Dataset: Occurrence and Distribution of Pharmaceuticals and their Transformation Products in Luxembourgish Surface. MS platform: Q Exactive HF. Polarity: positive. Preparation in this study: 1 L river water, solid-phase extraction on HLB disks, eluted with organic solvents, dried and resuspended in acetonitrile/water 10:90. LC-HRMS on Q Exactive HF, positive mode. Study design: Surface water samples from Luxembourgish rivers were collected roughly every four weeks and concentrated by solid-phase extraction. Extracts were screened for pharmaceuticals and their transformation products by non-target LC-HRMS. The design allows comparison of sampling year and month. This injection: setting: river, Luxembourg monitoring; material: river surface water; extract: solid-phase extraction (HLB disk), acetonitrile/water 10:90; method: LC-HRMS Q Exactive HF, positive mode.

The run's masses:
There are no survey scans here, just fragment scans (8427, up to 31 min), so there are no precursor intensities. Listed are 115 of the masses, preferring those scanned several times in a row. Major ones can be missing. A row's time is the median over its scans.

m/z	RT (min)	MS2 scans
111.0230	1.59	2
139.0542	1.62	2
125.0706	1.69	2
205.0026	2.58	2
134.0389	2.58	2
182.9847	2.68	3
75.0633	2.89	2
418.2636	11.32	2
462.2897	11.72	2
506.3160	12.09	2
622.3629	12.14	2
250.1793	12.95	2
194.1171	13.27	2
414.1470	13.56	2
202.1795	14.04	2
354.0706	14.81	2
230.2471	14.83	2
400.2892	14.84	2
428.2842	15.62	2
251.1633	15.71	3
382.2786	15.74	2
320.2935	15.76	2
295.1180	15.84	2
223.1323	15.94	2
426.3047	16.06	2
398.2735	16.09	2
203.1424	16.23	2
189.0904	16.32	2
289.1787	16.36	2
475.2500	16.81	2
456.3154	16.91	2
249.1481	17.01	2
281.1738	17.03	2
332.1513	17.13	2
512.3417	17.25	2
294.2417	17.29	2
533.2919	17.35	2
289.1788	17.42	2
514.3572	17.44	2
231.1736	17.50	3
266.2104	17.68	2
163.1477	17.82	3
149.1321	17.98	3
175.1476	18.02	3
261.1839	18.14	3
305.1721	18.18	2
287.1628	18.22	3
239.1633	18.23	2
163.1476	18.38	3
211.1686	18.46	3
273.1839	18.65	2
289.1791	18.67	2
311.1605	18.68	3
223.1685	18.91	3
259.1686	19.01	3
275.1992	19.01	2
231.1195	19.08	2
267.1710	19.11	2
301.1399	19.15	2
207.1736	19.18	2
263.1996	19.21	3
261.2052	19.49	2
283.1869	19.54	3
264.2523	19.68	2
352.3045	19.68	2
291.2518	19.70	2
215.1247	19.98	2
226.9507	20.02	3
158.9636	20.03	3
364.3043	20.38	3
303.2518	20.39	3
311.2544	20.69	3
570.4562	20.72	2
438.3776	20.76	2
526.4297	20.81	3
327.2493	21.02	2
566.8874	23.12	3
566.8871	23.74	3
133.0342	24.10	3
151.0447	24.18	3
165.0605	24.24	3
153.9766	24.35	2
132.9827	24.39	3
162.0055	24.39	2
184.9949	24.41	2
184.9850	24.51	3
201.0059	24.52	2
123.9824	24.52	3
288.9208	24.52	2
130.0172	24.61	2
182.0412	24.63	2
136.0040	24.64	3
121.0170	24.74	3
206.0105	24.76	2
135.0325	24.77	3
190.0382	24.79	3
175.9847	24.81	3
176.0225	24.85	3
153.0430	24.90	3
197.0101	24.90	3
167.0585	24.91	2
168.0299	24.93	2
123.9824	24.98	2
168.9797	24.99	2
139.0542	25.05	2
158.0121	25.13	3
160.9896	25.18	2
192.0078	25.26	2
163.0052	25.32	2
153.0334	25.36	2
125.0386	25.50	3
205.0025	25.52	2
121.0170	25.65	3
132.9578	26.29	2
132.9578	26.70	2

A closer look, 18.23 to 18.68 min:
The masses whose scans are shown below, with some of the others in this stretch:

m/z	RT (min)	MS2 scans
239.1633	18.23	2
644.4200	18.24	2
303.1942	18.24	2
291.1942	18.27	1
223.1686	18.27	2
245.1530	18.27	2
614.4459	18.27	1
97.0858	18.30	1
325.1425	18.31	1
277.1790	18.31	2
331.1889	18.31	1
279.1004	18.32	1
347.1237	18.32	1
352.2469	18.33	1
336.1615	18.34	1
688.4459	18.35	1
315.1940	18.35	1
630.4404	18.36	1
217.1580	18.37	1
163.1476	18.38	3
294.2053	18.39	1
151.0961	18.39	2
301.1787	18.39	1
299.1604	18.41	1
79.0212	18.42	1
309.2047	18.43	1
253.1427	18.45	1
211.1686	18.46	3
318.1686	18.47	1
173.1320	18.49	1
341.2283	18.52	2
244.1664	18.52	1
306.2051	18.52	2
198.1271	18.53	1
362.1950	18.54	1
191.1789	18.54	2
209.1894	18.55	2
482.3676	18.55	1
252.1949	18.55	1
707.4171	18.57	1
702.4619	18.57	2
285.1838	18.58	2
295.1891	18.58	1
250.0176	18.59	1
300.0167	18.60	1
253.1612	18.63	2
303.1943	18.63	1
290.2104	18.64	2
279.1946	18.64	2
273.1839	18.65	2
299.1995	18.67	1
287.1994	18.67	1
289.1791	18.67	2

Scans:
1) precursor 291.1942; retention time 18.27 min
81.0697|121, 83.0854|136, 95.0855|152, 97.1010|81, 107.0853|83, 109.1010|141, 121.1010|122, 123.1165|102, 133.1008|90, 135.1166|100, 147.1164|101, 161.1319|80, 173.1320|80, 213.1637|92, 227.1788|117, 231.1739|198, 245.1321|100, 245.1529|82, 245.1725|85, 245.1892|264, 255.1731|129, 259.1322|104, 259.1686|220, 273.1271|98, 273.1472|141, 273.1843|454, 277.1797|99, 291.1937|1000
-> The ion is C18H27O3+. (p = 0.98).
Peak assignments:
- 291.1937 precursor
- 277.1797 C17H25O3+ (CH2 lost)
- 273.1843 C18H25O2+ (H2O lost)
- 259.1686 C17H23O2+ (CH4O lost)
- 255.1731 C18H23O+ (2 H2O lost)
- 245.1892 C17H25O+ (CH2O2 lost)
- 245.1529 C16H21O2+ (C2H6O lost)
- 231.1739 C16H23O+ (C2H4O2 lost)
- 227.1788 C17H23+ (CH2O2 + H2O lost)
- 213.1637 C16H21+ (C2H6O3 lost)
- 173.1320 C13H17+ (C5H10O3 lost)
- 161.1319 C12H17+ (C6H10O3 lost)
- 147.1164 C11H15+ (C7H12O3 lost)
- 135.1166 C10H15+ (C8H12O3 lost)
- 133.1008 C10H13+ (C8H14O3 lost)
- 123.1165 C9H15+ (C9H12O3 lost)
- 121.1010 C9H13+ (C9H14O3 lost)
- 109.1010 C8H13+ (C10H14O3 lost)
- 107.0853 C8H11+ (C10H16O3 lost)
- 97.1010 C7H13+ (C11H14O3 lost)
- 95.0855 C7H11+ (C11H16O3 lost)
- 83.0854 C6H11+
- 81.0697 C6H9+

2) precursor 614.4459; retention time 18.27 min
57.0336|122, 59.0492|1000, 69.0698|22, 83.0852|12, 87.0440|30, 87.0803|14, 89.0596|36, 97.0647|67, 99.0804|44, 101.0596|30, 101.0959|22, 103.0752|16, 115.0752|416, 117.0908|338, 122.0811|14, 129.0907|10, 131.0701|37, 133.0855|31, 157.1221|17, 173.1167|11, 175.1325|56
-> C30H64NO11+; most likely C30H60O11 as [M+NH4]+. No structure assigned. (p = 0.95). Class: Organooxygen compounds.
Peak assignments:
- 175.1325 C9H19O3+
- 117.0908 C6H13O2+
- 115.0752 C6H11O2+
- 99.0804 C6H11O+
- 97.0647 C6H9O+
- 59.0492 C3H7O+
- 57.0336 C3H5O+
Ranked candidates for C30H60O11 [M+NH4]+:
- CC(O)COC(C)COC(C)COC(C)COC(C)COC(C)COC(C)COC(C)COC(C)COCC1CO1 (in silico), p=16%
- CC(CO)OCC(C)OCC(C)OCC(C)OCC(C)OCC(C)OCC(C)OCC(C)OCC(C)OCC1CO1 (in silico), p=6%
- something else, p=78%

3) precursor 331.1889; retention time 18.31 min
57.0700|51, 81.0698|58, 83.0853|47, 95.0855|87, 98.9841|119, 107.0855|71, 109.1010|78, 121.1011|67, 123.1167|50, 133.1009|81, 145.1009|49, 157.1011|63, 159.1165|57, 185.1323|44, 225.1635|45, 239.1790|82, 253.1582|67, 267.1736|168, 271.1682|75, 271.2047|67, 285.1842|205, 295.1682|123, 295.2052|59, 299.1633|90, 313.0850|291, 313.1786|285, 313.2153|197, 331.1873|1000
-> Neutral losses: H2O to 313.1786, 2 H2O to 295.1682, CH2O2 to 285.1842, CH2O2 + H2O to 267.1736. Low-mass fragments fit 159.1165 C12H15+, 157.1011 C12H13+, 145.1009 C11H13+, 133.1009 C10H13+, 123.1167 C9H15+, 121.1011 C9H13+, 109.1010 C8H13+, 107.0855 C8H11+, 95.0855 C7H11+, 83.0853 C6H11+, 81.0698 C6H9+, 57.0700 C4H9+.

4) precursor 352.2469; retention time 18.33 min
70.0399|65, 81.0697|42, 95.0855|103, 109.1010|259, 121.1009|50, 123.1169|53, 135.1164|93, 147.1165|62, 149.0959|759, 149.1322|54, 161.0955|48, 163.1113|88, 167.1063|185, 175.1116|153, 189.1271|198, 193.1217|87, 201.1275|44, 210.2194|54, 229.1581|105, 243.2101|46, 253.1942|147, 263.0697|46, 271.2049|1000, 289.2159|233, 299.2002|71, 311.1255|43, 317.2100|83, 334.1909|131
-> C20H34NO4+; most likely C20H30O4 as [M+NH4]+. No structure assigned. (p = 0.95).
Peak assignments:
- 317.2100 C20H29O3+ (H2O + NH3 lost)
- 299.2002 C20H27O2+ (2 H2O + NH3 lost)
- 289.2159 C19H29O2+ (CH5NO2 lost)
- 271.2049 C19H27O+
- 253.1942 C19H25+
- 243.2101 C18H27+ (C2H7NO4 lost)
- 193.1217 C12H17O2+ (C8H17NO2 lost)
- 189.1271 C13H17O+ (C7H17NO3 lost)
- 175.1116 C12H15O+ (C8H19NO3 lost)
- 167.1063 C10H15O2+ (C10H19NO2 lost)
- 163.1113 C11H15O+ (C9H19NO3 lost)
- 161.0955 C11H13O+ (C9H21NO3 lost)
- 149.1322 C11H17+
- 149.0959 C10H13O+
- 147.1165 C11H15+
- 135.1164 C10H15+
- 123.1169 C9H15+
- 121.1009 C9H13+
- 109.1010 C8H13+
- 95.0855 C7H11+
- 81.0697 C6H9+

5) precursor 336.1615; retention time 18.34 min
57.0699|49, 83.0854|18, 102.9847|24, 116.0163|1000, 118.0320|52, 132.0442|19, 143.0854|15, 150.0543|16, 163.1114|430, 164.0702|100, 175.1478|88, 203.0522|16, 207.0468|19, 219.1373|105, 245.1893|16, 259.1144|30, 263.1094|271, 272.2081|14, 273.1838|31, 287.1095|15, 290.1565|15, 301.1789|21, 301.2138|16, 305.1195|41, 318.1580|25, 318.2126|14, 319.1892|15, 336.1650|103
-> C18H26NO3S+; most likely C18H25NO3S as [M+H]+. No structure assigned. (p = 0.81).
Peak assignments:
- 336.1650 precursor
- 305.1195 C17H21O3S+ (CH5N lost)
- 263.1094 C15H19O2S+ (C3H7NO lost)
- 219.1373 C14H19O2+ (C4H7NOS lost)
- 175.1478 C13H19+ (C5H7NO3S lost)
- 164.0702 C9H10NO2+ (C9H16OS lost)
- 163.1114 C11H15O+ (C7H11NO2S lost)
- 118.0320 C4H8NOS+
- 116.0163 C4H6NOS+
- 57.0699 C4H9+

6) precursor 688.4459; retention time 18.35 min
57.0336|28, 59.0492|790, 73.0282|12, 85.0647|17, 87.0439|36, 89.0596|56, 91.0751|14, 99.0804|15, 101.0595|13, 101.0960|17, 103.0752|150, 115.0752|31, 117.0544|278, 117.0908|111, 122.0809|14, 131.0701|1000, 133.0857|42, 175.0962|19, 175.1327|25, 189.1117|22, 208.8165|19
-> C32H66NO14+; most likely C32H62O14 as [M+NH4]+. No structure assigned. (p = 0.88).
Peak assignments:
- 133.0857 C6H13O3+
- 131.0701 C6H11O3+
- 117.0908 C6H13O2+
- 117.0544 C5H9O3+
- 103.0752 C5H11O2+
- 89.0596 C4H9O2+
- 59.0492 C3H7O+

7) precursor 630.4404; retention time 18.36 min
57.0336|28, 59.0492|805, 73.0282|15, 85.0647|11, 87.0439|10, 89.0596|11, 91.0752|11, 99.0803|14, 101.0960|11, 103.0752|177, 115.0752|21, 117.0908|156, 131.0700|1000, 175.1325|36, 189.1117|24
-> C30H64NO12+; most likely C30H60O12 as [M+NH4]+. No structure assigned. (p = 0.96).
Peak assignments:
- 131.0700 C6H11O3+
- 117.0908 C6H13O2+
- 103.0752 C5H11O2+
- 59.0492 C3H7O+
Ranked candidates for C30H60O12 [M+NH4]+:
- CC(O)COC(C)COC(C)COC(C)COC(C)COC(C)COC(C)COC(C)COC(C)COC(C)C(=O)O (in silico), p=11%
- CC(O)COC(C)COC(C)COC(C)COC(C)COC(C)COC(C)COC(C)COC(C)COCCC(=O)O, p=4%
- something else, p=85%

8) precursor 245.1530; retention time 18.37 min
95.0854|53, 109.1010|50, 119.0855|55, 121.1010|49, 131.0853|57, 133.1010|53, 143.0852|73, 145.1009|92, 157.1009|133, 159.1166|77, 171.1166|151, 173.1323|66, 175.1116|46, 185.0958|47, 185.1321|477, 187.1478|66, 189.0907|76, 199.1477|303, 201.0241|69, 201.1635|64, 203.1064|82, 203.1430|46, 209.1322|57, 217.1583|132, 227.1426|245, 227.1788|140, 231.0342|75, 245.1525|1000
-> The ion is C16H21O2+. (p = 1.00).
Peak assignments:
- 245.1525 precursor
- 227.1426 C16H19O+ (H2O lost)
- 217.1583 C15H21O+ (CO lost)
- 209.1322 C16H17+ (2 H2O lost)
- 203.1430 C14H19O+ (C2H2O lost)
- 203.1064 C13H15O2+ (C3H6 lost)
- 201.1635 C15H21+ (CO2 lost)
- 199.1477 C15H19+ (CH2O2 lost)
- 189.0907 C12H13O2+ (C4H8 lost)
- 187.1478 C14H19+ (C2H2O2 lost)
- 185.1321 C14H17+ (C2H4O2 lost)
- 185.0958 C13H13O+ (C3H8O lost)
- 175.1116 C12H15O+ (C4H6O lost)
- 173.1323 C13H17+ (C3H4O2 lost)
- 171.1166 C13H15+ (C3H6O2 lost)
- 159.1166 C12H15+ (C4H6O2 lost)
- 157.1009 C12H13+ (C4H8O2 lost)
- 145.1009 C11H13+ (C5H8O2 lost)
- 143.0852 C11H11+ (C5H10O2 lost)
- 133.1010 C10H13+ (C6H8O2 lost)
- 131.0853 C10H11+ (C6H10O2 lost)
- 121.1010 C9H13+ (C7H8O2 lost)
- 119.0855 C9H11+ (C7H10O2 lost)
- 109.1010 C8H13+ (C8H8O2 lost)
- 95.0854 C7H11+ (C9H10O2 lost)

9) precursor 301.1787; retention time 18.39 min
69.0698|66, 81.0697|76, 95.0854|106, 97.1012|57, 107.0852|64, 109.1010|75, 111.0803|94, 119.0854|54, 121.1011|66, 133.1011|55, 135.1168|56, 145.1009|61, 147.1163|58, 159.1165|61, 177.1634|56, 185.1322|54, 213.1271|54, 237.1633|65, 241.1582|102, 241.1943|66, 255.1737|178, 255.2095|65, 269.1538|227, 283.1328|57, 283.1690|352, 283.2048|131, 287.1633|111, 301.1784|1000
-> Tentative composition C19H25O3+. Possibly formed in the source. (p = 0.90).
Peak assignments:
- 301.1784 precursor
- 287.1633 C18H23O3+ (CH2 lost)
- 283.1690 C19H23O2+ (H2O lost)
- 269.1538 C18H21O2+ (CH4O lost)
- 255.1737 C18H23O+ (CH2O2 lost)
- 241.1582 C17H21O+ (C2H4O2 lost)
- 237.1633 C18H21+ (CH2O2 + H2O lost)
- 213.1271 C15H17O+ (C4H8O2 lost)
- 185.1322 C14H17+ (C5H8O3 lost)
- 177.1634 C13H21+ (C6H4O3 lost)
- 159.1165 C12H15+ (C7H10O3 lost)
- 147.1163 C11H15+ (C8H10O3 lost)
- 145.1009 C11H13+ (C8H12O3 lost)
- 135.1168 C10H15+ (C9H10O3 lost)
- 133.1011 C10H13+ (C9H12O3 lost)
- 121.1011 C9H13+ (C10H12O3 lost)
- 119.0854 C9H11+ (C10H14O3 lost)
- 111.0803 C7H11O+ (C12H14O2 lost)
- 109.1010 C8H13+ (C11H12O3 lost)
- 107.0852 C8H11+ (C11H14O3 lost)
- 97.1012 C7H13+
- 95.0854 C7H11+
- 81.0697 C6H9+
- 69.0698 C5H9+

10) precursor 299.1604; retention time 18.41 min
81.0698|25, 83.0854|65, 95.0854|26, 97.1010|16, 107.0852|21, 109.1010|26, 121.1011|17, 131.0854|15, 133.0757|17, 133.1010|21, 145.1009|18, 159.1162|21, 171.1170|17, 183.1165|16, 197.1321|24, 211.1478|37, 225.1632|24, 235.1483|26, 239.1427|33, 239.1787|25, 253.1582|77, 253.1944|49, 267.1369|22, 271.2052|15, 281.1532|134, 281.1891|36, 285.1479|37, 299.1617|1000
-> C17H24NaO3+; most likely C17H24O3 as [M+Na]+. No structure assigned. Another ion of the same compound would help confirm this. (p = 0.78).
Peak assignments:
- 299.1617 precursor
- 239.1427 C17H19O+
- 225.1632 C17H21+
- 211.1478 C16H19+
- 197.1321 C15H17+
- 183.1165 C14H15+
- 171.1170 C13H15+ (C4H9NaO3 lost)
- 159.1162 C12H15+ (C5H9NaO3 lost)
- 145.1009 C11H13+ (C6H11NaO3 lost)
- 133.1010 C10H13+ (C7H11NaO3 lost)
- 131.0854 C10H11+ (C7H13NaO3 lost)
- 121.1011 C9H13+ (C8H11NaO3 lost)
- 109.1010 C8H13+ (C9H11NaO3 lost)
- 107.0852 C8H11+ (C9H13NaO3 lost)
- 97.1010 C7H13+
- 95.0854 C7H11+
- 83.0854 C6H11+
- 81.0698 C6H9+

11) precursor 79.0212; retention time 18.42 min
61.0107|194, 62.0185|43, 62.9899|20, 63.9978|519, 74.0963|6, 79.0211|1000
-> C2H6OS, seen as [M+H]+; assigned to Dimethyl sulfoxide, C[S+](C)[O-]. (p = 0.90).
Peak assignments:
- 79.0211 precursor
- 61.0107 C2H5S+ (H2O lost)
Ranked candidates for C2H6OS [M+H]+:
- Dimethyl sulfoxide, C[S+](C)[O-], p=90%
- something else, p=10%

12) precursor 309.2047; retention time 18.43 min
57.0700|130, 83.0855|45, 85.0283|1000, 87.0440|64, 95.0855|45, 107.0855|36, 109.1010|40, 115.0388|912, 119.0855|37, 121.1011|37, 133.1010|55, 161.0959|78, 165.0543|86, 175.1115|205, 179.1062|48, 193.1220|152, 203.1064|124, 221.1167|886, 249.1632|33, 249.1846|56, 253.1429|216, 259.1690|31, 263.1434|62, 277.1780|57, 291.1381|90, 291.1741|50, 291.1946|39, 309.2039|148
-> The ion is C18H29O4+. (p = 0.97).
Peak assignments:
- 309.2039 precursor
- 277.1780 C17H25O3+ (CH4O lost)
- 253.1429 C14H21O4+ (C4H8 lost)
- 249.1846 C16H25O2+ (C2H4O2 lost)
- 221.1167 C13H17O3+ (C5H12O lost)
- 193.1220 C12H17O2+ (C6H12O2 lost)
- 179.1062 C11H15O2+ (C7H14O2 lost)
- 175.1115 C12H15O+ (C6H14O3 lost)
- 165.0543 C9H9O3+ (C9H20O lost)
- 161.0959 C11H13O+ (C7H16O3 lost)
- 133.1010 C10H13+ (C8H16O4 lost)
- 115.0388 C5H7O3+ (C13H22O lost)
- 109.1010 C8H13+
- 95.0855 C7H11+
- 87.0440 C4H7O2+
- 85.0283 C4H5O2+
- 83.0855 C6H11+
- 57.0700 C4H9+

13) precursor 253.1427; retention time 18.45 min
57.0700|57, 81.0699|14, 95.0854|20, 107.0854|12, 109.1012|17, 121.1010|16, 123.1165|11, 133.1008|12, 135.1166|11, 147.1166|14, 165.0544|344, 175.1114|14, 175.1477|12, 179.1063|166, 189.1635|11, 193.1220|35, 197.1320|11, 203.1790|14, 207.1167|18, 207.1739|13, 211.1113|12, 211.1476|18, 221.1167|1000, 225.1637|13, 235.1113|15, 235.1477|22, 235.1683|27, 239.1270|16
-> C14H21O4+; most likely C14H20O4 as [M+H]+. No structure assigned. (p = 0.84).
Peak assignments:
- 221.1167 C13H17O3+ (CH4O lost)
- 179.1063 C11H15O2+ (C3H6O2 lost)
- 165.0544 C9H9O3+ (C5H12O lost)
- 57.0700 C4H9+ (C10H12O4 lost)

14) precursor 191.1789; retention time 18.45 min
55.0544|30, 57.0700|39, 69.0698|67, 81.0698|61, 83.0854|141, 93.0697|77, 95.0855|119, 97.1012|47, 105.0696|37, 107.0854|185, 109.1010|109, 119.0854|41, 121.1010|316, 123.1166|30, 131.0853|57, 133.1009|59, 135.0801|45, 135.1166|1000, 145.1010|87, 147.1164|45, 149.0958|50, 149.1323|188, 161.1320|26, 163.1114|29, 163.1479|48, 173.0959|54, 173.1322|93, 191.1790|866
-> The ion is C14H23+. (p = 1.00).
Peak assignments:
- 191.1790 precursor
- 163.1479 C12H19+ (C2H4 lost)
- 149.1323 C11H17+ (C3H6 lost)
- 147.1164 C11H15+ (C3H8 lost)
- 135.1166 C10H15+ (C4H8 lost)
- 133.1009 C10H13+ (C4H10 lost)
- 121.1010 C9H13+ (C5H10 lost)
- 119.0854 C9H11+ (C5H12 lost)
- 109.1010 C8H13+ (C6H10 lost)
- 107.0854 C8H11+ (C6H12 lost)
- 97.1012 C7H13+ (C7H10 lost)
- 95.0855 C7H11+ (C7H12 lost)
- 93.0697 C7H9+ (C7H14 lost)
- 83.0854 C6H11+ (C8H12 lost)
- 81.0698 C6H9+ (C8H14 lost)
- 69.0698 C5H9+ (C9H14 lost)
Ranked candidates for C14H24O [M+H-H2O]+:
- CC(C)=CC1(O)C2(C)CCC(C2)C1(C)C, p=4%
- 2-methyl-4-(2,6,6-trimethylcyclohexen-1-yl)but-3-en-2-ol, CC1=C(C=CC(C)(C)O)C(C)(C)CCC1, p=4%
- 1,2,3,3,5,6-hexamethylbicyclo[2.2.2]oct-5-en-2-ol, CC1=C(C)C2(C)CCC1C(C)(C)C2(C)O, p=3%
- something else, p=89%

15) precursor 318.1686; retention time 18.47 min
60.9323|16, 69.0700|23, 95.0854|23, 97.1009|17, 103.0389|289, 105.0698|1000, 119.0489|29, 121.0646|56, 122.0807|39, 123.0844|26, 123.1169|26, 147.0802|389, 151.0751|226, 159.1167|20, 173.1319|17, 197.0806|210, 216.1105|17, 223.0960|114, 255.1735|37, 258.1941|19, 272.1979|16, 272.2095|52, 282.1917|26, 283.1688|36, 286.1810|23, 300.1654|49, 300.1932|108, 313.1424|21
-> C18H24NO4+; most likely C18H20O4 as [M+NH4]+. No structure assigned. (p = 0.77).
Peak assignments:
- 223.0960 C12H15O4+ (C6H9N lost)
- 197.0806 C10H13O4+ (C8H11N lost)
- 151.0751 C9H11O2+ (C9H13NO2 lost)
- 147.0802 C10H11O+ (C8H13NO3 lost)
- 121.0646 C8H9O+ (C10H15NO3 lost)
- 105.0698 C8H9+
- 103.0389 C4H7O3+

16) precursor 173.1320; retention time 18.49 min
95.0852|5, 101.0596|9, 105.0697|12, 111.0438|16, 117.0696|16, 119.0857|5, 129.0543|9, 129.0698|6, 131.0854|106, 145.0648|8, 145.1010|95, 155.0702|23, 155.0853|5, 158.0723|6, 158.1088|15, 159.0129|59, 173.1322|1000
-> Tentative composition C13H17+. (p = 0.59).
Peak assignments:
- 173.1322 precursor
- 158.1088 C12H14+•
- 145.1010 C11H13+ (C2H4 lost)
- 131.0854 C10H11+ (C3H6 lost)
- 129.0698 C10H9+ (C3H8 lost)
- 119.0857 C9H11+ (C4H6 lost)
- 117.0696 C9H9+ (C4H8 lost)
- 105.0697 C8H9+ (C5H8 lost)
- 95.0852 C7H11+ (C6H6 lost)
Ranked candidates:
- 1,1,6-Trimethyl-1,2-dihydronaphthalene, Cc1ccc2c(c1)C=CCC2(C)C as [M+H]+, p=9%
- 4,6,7-trimethyl-1,2,3,4-tetrahydronaphthalen-1-ol, Cc1cc2c(cc1C)C(O)CCC2C as [M+H-H2O]+, p=4%
- something else, p=87%

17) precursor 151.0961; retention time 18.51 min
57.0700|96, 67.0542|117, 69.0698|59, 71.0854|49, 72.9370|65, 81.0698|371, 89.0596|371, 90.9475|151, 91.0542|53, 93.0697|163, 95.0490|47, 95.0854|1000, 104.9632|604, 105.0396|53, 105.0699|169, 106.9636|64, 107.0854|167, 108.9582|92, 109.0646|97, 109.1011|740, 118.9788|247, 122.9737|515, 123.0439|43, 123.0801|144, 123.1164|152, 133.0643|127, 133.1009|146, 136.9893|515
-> C6H15O4+; most likely C6H14O4 as [M+H]+. No structure assigned. Much of the strong signal is not assigned to this ion.

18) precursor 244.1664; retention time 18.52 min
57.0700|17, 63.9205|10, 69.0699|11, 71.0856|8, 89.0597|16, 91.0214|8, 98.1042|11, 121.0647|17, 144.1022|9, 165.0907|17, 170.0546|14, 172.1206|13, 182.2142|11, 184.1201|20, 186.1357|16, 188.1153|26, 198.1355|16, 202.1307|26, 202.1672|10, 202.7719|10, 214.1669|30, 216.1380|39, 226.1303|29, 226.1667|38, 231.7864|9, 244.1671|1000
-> Low-mass fragments fit 144.1022 C7H14NO2+, 89.0597 C4H9O2+, 71.0856 C5H11+, 69.0699 C5H9+, 57.0700 C4H9+.

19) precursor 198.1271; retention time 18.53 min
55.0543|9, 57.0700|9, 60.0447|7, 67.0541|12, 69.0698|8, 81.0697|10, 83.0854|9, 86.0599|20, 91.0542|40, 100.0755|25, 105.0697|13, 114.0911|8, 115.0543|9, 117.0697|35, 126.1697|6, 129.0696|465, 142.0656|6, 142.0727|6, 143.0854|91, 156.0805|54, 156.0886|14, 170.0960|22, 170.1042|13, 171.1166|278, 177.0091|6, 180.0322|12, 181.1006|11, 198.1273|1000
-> The ion is C14H16N+. (p = 1.00).
Peak assignments:
- 198.1273 precursor
- 171.1166 C13H15+ (HCN lost)
- 170.0960 C12H12N+ (C2H4 lost)
- 156.0805 C11H10N+ (C3H6 lost)
- 143.0854 C11H11+ (C3H5N lost)
- 129.0696 C10H9+ (C4H7N lost)
- 117.0697 C9H9+ (C5H7N lost)
- 91.0542 C7H7+ (C7H9N lost)

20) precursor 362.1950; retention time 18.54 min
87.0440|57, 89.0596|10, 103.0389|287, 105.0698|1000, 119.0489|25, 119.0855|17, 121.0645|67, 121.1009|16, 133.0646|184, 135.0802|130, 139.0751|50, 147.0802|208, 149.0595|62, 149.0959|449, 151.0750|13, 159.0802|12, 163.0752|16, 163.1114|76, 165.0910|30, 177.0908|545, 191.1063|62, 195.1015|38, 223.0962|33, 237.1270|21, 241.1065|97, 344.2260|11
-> C20H28NO5+; most likely C20H24O5 as [M+NH4]+. No structure assigned. (p = 0.82).
Peak assignments:
- 241.1065 C12H17O5+ (C8H11N lost)
- 191.1063 C12H15O2+ (C8H13NO3 lost)
- 177.0908 C11H13O2+ (C9H15NO3 lost)
- 163.1114 C11H15O+ (C9H13NO4 lost)
- 149.0959 C10H13O+
- 149.0595 C9H9O2+
- 147.0802 C10H11O+
- 139.0751 C8H11O2+
- 135.0802 C9H11O+
- 133.0646 C9H9O+
- 121.0645 C8H9O+
- 105.0698 C8H9+
- 103.0389 C4H7O3+
- 87.0440 C4H7O2+

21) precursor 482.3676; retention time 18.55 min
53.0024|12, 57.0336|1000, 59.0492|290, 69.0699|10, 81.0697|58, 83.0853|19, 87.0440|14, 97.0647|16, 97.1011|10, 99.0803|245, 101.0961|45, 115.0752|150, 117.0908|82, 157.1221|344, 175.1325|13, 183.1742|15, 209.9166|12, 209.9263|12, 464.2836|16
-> C24H52NO8+; most likely C24H48O8 as [M+NH4]+. No structure assigned. (p = 0.88).
Peak assignments:
- 157.1221 C9H17O2+
- 117.0908 C6H13O2+
- 115.0752 C6H11O2+
- 101.0961 C6H13O+
- 99.0803 C6H11O+
- 81.0697 C6H9+
- 59.0492 C3H7O+
- 57.0336 C3H5O+
Ranked candidates for C24H48O8 [M+NH4]+:
- C=CCOCC(C)OCC(C)OCC(C)OCC(C)OCC(C)OCC(C)OCC(C)O (in silico), p=22%
- something else, p=78%

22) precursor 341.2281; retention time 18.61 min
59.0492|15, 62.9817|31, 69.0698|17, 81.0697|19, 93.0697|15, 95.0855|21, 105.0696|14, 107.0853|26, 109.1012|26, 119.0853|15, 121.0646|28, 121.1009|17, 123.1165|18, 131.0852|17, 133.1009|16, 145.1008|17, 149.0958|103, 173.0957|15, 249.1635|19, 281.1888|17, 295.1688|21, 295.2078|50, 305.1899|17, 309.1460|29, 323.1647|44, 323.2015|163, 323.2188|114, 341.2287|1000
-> Neutral losses: H2O to 323.2188. Low-mass fragments fit 145.1008 C11H13+, 133.1009 C10H13+, 131.0852 C10H11+, 123.1165 C9H15+, 121.1009 C9H13+, 119.0853 C9H11+, 109.1012 C8H13+, 107.0853 C8H11+, 105.0696 C8H9+, 95.0855 C7H11+, 93.0697 C7H9+, 81.0697 C6H9+, 69.0698 C5H9+, 59.0492 C3H7O+.

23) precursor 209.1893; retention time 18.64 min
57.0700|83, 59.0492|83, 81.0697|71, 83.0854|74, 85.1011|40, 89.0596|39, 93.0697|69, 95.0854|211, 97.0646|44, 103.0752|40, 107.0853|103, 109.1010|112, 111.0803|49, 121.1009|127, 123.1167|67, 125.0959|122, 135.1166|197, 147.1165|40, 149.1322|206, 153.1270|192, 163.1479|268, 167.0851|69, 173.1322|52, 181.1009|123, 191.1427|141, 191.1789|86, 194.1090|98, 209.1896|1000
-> The ion is C14H25O+. (p = 1.00).
Peak assignments:
- 209.1896 precursor
- 191.1789 C14H23+ (H2O lost)
- 163.1479 C12H19+ (C2H6O lost)
- 153.1270 C10H17O+ (C4H8 lost)
- 149.1322 C11H17+ (C3H8O lost)
- 147.1165 C11H15+
- 135.1166 C10H15+ (C4H10O lost)
- 125.0959 C8H13O+ (C6H12 lost)
- 123.1167 C9H15+ (C5H10O lost)
- 121.1009 C9H13+ (C5H12O lost)
- 111.0803 C7H11O+ (C7H14 lost)
- 109.1010 C8H13+ (C6H12O lost)
- 107.0853 C8H11+ (C6H14O lost)
- 97.0646 C6H9O+ (C8H16 lost)
- 95.0854 C7H11+ (C7H14O lost)
- 93.0697 C7H9+ (C7H16O lost)
- 85.1011 C6H13+ (C8H12O lost)
- 83.0854 C6H11+ (C8H14O lost)
- 81.0697 C6H9+ (C8H16O lost)
- 59.0492 C3H7O+ (C11H18 lost)
- 57.0700 C4H9+ (C10H16O lost)

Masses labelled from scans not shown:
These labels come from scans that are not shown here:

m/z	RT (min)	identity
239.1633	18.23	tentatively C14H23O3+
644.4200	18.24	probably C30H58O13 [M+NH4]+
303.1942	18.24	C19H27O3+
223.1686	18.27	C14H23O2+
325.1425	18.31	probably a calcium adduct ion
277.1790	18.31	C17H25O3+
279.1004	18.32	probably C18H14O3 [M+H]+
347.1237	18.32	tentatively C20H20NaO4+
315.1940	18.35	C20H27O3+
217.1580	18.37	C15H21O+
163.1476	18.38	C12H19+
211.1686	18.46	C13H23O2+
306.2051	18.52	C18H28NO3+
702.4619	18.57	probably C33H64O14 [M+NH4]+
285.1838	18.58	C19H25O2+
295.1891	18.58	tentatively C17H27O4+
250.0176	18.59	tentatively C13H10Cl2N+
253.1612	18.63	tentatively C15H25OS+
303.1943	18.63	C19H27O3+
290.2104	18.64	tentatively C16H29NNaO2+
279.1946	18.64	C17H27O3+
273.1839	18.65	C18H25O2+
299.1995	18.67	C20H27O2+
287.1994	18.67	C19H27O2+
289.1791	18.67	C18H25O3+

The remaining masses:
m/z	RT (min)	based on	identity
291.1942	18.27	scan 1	C18H27O3+
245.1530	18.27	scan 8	C16H21O2+
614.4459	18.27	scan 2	probably C30H60O11 [M+NH4]+
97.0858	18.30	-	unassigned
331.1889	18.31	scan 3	unassigned
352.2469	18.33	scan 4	probably C20H30O4 [M+NH4]+
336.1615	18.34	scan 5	probably C18H25NO3S [M+H]+
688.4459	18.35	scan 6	probably C32H62O14 [M+NH4]+
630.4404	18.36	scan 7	probably C30H60O12 [M+NH4]+
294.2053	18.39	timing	probably [M+NH4]+ of the molecule that gives 299.1604 (C17H24O3)
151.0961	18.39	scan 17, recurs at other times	probably C6H14O4 [M+H]+ (the spectrum may be mixed) (perhaps background, or a peak's tail)
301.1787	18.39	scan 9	tentatively C19H25O3+
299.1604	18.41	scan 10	probably C17H24O3 [M+Na]+
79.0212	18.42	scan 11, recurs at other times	Dimethyl sulfoxide, C2H6OS [M+H]+, usually a lab contaminant (perhaps background, or a peak's tail)
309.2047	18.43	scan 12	C18H29O4+
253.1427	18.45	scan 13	probably C14H20O4 [M+H]+
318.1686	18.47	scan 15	probably C18H20O4 [M+NH4]+
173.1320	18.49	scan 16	tentatively C13H17+
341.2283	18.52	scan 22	unassigned
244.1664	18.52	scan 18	unassigned
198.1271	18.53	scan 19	C14H16N+
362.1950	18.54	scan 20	probably C20H24O5 [M+NH4]+
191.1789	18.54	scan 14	C14H23+
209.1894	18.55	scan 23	C14H25O+
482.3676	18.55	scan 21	probably C24H48O8 [M+NH4]+
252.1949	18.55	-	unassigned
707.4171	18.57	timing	probably [M+Na]+ of the molecule that gives 702.4619 (C33H64O14)
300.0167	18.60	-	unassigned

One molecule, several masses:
- At 18.41 min, 2 masses probably come from one molecule, C17H24O3: 299.1604 [M+Na]+ and 294.2053 [M+NH4]+.
- At 18.57 min, 2 masses probably come from one molecule, C33H64O14: 702.4619 [M+NH4]+ and 707.4171 [M+Na]+.